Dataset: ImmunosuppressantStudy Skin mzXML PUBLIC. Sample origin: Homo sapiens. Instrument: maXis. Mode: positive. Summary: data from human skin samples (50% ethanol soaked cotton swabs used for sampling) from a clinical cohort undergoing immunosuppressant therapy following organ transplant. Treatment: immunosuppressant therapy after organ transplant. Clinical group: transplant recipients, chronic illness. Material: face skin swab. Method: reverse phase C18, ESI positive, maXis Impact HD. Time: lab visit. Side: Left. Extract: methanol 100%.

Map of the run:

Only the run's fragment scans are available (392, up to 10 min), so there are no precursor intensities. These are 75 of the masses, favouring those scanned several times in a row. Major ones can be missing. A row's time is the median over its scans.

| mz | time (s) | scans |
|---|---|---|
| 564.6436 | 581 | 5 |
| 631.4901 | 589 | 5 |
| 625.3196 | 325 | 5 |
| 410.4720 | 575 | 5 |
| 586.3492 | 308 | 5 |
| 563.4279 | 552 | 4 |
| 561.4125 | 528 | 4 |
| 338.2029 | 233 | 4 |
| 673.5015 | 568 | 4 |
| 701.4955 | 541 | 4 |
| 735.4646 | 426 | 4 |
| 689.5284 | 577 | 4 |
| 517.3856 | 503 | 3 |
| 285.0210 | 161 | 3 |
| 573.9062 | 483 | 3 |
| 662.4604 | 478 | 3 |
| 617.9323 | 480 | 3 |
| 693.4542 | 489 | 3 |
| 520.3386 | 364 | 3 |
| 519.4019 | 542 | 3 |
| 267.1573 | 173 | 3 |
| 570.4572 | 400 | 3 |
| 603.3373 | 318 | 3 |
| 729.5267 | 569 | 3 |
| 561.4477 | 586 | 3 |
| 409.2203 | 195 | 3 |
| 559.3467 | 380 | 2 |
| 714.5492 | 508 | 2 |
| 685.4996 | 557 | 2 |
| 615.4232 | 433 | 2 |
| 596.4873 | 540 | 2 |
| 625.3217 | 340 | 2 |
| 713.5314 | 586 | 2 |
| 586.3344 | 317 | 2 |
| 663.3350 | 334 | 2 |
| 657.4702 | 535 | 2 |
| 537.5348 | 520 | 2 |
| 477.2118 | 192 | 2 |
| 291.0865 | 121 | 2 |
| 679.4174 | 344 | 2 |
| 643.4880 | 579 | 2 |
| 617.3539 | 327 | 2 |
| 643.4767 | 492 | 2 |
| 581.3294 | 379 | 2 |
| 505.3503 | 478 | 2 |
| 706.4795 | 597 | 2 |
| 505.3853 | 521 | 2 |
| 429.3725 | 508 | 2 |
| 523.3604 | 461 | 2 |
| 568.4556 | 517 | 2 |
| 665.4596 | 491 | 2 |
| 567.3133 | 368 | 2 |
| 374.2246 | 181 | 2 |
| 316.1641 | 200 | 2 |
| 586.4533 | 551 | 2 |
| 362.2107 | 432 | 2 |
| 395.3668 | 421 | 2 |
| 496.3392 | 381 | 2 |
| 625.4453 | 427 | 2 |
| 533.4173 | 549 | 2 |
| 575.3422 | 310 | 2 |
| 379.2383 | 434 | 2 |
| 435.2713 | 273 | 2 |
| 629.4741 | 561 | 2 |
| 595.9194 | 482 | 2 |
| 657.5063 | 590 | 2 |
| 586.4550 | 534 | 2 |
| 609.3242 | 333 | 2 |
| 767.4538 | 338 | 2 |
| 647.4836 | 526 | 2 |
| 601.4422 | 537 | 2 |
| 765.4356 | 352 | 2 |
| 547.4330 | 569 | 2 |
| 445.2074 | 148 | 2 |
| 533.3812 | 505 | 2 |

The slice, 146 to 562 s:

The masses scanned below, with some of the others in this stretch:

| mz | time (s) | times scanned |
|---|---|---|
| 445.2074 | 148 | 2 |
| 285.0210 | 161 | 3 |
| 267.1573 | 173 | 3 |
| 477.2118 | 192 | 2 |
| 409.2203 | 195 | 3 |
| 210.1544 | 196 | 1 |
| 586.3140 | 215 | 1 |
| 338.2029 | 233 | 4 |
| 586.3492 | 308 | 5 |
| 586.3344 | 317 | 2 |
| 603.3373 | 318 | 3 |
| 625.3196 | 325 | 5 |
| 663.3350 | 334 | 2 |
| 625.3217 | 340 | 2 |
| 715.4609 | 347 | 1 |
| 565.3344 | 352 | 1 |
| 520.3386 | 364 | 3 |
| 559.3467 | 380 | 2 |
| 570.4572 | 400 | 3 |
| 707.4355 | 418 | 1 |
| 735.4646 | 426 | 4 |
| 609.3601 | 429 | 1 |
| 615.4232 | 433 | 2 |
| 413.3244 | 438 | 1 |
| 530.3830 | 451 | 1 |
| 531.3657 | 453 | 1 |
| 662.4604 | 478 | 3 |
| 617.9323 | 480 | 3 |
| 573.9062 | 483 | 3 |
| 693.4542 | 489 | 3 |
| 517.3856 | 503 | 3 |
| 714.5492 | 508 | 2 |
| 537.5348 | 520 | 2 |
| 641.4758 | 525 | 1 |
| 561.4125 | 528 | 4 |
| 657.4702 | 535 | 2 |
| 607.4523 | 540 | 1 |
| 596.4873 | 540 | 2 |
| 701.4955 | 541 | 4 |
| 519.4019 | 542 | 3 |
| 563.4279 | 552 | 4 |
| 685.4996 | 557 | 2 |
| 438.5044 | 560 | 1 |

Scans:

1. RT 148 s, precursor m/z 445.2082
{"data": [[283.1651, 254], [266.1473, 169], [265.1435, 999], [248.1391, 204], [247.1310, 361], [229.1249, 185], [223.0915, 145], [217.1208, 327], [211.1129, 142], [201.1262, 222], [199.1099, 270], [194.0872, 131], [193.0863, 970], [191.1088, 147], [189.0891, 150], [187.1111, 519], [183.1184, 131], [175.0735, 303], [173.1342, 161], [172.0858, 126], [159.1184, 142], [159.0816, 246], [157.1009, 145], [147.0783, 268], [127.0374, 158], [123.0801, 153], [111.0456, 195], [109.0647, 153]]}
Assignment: The ion is C21H33O10+. This scan alone may not settle the call.

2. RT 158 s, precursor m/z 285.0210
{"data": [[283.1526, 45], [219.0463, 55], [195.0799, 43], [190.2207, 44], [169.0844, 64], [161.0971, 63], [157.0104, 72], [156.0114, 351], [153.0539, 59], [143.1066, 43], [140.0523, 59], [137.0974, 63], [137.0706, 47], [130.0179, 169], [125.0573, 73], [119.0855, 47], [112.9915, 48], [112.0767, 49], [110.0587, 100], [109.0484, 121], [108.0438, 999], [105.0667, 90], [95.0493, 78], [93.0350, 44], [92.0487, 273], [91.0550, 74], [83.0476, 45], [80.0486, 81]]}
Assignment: [M+H]+ of C10H9ClN4O2S; best candidate, uncertain: Sulfachloropyridazine, Nc1ccc(S(=O)(=O)Nc2ccc(Cl)nn2)cc1. Confidence 0.64. Class: Benzene and substituted derivatives.
Peak formulas, by exact mass: 156.0114: C6H6NO2S+; 140.0523: C7H10NS+; 137.0706: C7H9N2O+; 110.0587: C4H6N4+•; 108.0438: C6H6NO+; 95.0493: C6H7O+; 92.0487: C6H6N+; 91.0550: C7H7+; 80.0486: C5H6N+
Chance of each structure for C10H9ClN4O2S [M+H]+: Sulfachloropyridazine, Nc1ccc(S(=O)(=O)Nc2ccc(Cl)nn2)cc1: 64%; Sulfaclozine, Nc1ccc(S(=O)(=O)Nc2cncc(Cl)n2)cc1: 18%; 4-amino-N-(5-chloropyrimidin-2-yl)benzenesulfonamide, Nc1ccc(S(=O)(=O)Nc2ncc(Cl)cn2)cc1: 4%; none of these: 14%

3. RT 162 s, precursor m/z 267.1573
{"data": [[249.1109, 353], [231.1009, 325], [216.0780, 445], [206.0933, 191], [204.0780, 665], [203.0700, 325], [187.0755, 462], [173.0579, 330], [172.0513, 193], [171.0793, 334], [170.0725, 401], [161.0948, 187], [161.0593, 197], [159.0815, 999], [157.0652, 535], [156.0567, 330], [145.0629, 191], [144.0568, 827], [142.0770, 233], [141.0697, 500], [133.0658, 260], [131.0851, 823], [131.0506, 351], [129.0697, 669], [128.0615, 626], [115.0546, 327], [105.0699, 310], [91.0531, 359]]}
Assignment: Best ion formula, uncertain: C15H23O4+. This scan alone may not settle the call.

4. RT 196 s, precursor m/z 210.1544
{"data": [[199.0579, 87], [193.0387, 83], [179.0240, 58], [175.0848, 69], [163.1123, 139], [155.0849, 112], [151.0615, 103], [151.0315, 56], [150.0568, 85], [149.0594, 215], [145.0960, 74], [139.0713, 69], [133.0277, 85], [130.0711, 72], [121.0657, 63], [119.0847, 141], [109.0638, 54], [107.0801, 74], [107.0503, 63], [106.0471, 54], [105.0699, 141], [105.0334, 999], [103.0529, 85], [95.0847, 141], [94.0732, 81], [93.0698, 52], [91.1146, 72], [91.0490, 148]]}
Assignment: No annotation.

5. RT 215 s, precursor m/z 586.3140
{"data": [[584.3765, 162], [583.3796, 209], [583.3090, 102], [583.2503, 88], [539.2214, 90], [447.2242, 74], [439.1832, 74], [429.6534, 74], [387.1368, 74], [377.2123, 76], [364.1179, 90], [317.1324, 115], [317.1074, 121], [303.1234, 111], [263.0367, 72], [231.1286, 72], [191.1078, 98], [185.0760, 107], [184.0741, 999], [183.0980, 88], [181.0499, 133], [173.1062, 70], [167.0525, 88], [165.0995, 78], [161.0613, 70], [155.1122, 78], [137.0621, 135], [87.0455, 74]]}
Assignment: Not annotated.

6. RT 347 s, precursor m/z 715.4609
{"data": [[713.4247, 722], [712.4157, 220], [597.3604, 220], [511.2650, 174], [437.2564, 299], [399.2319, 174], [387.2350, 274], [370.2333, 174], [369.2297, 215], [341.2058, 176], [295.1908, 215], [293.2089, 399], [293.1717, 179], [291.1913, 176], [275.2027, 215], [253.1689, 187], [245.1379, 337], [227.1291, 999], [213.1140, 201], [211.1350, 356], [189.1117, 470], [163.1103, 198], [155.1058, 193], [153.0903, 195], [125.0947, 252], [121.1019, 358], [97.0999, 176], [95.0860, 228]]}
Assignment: Fragments with one fitting formula: 121.1019 C9H13+, 95.0860 C7H11+.

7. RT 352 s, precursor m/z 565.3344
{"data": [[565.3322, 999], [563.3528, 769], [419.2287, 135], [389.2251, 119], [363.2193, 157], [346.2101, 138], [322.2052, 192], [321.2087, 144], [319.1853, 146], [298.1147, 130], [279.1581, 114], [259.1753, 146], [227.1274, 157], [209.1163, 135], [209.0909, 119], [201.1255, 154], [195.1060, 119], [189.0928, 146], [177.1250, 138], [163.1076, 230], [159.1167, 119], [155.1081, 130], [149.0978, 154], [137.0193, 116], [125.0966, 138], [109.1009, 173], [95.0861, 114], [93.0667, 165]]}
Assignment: Fragments with one fitting formula: 163.1076 C6H15N2O3+, 159.1167 C12H15+, 125.0966 C8H13O+, 109.1009 C8H13+, 95.0861 C7H11+.

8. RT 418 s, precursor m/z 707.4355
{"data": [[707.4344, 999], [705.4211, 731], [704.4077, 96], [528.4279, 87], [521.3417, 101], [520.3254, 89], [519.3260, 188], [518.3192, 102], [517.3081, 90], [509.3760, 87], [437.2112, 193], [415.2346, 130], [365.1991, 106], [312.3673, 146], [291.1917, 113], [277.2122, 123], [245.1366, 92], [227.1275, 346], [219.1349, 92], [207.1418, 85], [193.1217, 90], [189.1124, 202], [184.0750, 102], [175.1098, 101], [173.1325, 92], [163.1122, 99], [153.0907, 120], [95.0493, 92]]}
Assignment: Fragments with one fitting formula: 173.1325 C13H17+, 163.1122 C11H15O+.

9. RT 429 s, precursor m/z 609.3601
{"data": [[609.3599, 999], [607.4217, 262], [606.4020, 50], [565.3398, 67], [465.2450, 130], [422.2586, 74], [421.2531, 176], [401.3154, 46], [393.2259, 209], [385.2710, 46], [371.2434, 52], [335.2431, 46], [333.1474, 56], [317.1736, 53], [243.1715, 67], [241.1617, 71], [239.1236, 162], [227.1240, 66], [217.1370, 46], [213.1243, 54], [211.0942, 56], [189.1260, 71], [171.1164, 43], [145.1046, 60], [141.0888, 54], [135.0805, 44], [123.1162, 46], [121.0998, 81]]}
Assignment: Fragments with one fitting formula: 171.1164 C13H15+, 123.1162 C9H15+.

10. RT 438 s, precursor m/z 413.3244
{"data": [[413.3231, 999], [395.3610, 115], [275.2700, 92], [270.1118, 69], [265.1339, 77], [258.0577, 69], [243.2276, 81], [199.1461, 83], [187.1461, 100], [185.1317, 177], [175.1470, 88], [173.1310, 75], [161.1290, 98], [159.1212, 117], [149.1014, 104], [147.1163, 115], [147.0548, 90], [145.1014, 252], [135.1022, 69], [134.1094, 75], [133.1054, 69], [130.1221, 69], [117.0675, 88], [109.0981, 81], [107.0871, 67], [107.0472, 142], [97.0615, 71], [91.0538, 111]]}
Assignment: Fragments with one fitting formula: 147.1163 C11H15+, 145.1014 C11H13+, 135.1022 C6H15O3+, 91.0538 C7H7+. Often a marker: 91.0538 (benzyl or tropylium); isomers are possible.

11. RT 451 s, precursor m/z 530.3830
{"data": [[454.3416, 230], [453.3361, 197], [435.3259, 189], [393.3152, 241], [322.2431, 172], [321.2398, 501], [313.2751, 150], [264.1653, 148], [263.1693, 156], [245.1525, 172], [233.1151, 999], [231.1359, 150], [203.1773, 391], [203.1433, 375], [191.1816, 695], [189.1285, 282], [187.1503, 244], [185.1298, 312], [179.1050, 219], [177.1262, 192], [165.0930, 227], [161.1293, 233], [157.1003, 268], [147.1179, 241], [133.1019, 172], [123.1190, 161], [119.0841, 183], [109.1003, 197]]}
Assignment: The ion is C32H52NO5+. This scan alone may not settle the call.

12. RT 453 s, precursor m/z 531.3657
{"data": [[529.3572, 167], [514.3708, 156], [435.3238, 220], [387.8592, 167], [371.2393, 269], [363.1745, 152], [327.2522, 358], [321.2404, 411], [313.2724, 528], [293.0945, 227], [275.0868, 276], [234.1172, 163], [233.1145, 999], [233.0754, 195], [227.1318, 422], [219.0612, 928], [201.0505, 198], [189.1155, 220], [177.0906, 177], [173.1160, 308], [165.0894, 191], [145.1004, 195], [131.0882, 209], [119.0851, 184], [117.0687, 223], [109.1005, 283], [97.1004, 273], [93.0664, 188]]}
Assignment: Best ion formula, uncertain: C30H52NaO6+.

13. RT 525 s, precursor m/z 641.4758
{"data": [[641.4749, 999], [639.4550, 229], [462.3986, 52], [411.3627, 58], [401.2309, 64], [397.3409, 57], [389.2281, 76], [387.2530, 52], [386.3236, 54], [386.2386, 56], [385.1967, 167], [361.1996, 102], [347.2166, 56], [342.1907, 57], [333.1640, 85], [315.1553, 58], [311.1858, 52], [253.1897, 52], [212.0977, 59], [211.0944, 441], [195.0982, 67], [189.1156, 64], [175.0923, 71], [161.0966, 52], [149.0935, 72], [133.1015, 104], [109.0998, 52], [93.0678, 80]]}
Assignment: Fragments with one fitting formula: 133.1015 C10H13+.

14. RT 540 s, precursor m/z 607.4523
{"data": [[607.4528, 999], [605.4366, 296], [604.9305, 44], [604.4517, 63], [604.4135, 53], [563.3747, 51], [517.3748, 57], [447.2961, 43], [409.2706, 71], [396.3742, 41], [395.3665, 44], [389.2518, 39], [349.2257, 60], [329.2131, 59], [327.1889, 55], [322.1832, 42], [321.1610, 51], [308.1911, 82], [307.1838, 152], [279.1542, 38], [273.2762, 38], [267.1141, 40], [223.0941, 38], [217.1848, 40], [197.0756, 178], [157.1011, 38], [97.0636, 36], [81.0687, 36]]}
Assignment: Fragments with one fitting formula: 157.1011 C12H13+.

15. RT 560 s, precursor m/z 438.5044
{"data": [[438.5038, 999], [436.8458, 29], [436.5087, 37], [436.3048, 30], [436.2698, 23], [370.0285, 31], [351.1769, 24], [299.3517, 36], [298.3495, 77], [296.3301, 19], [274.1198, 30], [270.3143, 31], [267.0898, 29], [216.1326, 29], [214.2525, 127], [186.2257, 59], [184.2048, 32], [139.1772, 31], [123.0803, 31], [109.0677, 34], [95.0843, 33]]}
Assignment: Best ion formula, uncertain: C30H64N+.

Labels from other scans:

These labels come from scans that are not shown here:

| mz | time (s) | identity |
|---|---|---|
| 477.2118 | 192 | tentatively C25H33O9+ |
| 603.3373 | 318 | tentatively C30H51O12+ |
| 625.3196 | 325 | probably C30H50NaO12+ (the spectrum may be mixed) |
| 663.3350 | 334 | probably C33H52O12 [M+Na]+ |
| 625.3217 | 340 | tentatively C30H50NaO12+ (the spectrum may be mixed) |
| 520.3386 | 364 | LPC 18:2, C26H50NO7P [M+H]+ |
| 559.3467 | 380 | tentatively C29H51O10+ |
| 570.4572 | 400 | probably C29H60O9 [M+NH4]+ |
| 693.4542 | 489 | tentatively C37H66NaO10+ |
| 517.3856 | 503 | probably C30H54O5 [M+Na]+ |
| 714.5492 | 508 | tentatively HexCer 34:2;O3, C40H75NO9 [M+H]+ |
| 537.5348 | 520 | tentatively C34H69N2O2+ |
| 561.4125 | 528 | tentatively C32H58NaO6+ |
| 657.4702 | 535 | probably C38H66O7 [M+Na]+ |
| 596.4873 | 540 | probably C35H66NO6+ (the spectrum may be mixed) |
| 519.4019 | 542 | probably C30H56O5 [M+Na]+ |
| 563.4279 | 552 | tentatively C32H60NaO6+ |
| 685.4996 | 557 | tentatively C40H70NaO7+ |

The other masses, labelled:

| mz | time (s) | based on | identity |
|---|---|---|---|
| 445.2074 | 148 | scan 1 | probably C21H33O10+ |
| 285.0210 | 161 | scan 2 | tentatively Sulfachloropyridazine, C10H9ClN4O2S [M+H]+, often an added standard |
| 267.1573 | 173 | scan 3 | tentatively C15H23O4+ |
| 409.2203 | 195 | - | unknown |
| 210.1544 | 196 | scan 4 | unknown |
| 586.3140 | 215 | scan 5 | unknown |
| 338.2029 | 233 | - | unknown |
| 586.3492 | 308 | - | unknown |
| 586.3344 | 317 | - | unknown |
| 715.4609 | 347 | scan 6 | unknown |
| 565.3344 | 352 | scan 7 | unknown |
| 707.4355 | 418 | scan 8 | unknown |
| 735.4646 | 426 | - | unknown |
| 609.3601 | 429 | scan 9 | unknown |
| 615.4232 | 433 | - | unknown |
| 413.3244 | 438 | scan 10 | unknown |
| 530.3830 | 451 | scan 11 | probably C32H52NO5+ |
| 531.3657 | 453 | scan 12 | tentatively C30H52NaO6+ |
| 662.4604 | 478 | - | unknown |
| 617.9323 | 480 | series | likely an ethoxylated polymer, in a series 44.026 Da apart in neutral mass |
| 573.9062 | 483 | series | likely an ethoxylated polymer, in a series 44.026 Da apart in neutral mass |
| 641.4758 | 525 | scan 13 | unknown |
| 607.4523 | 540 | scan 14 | unknown |
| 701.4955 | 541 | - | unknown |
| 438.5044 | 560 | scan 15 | tentatively C30H64N+ |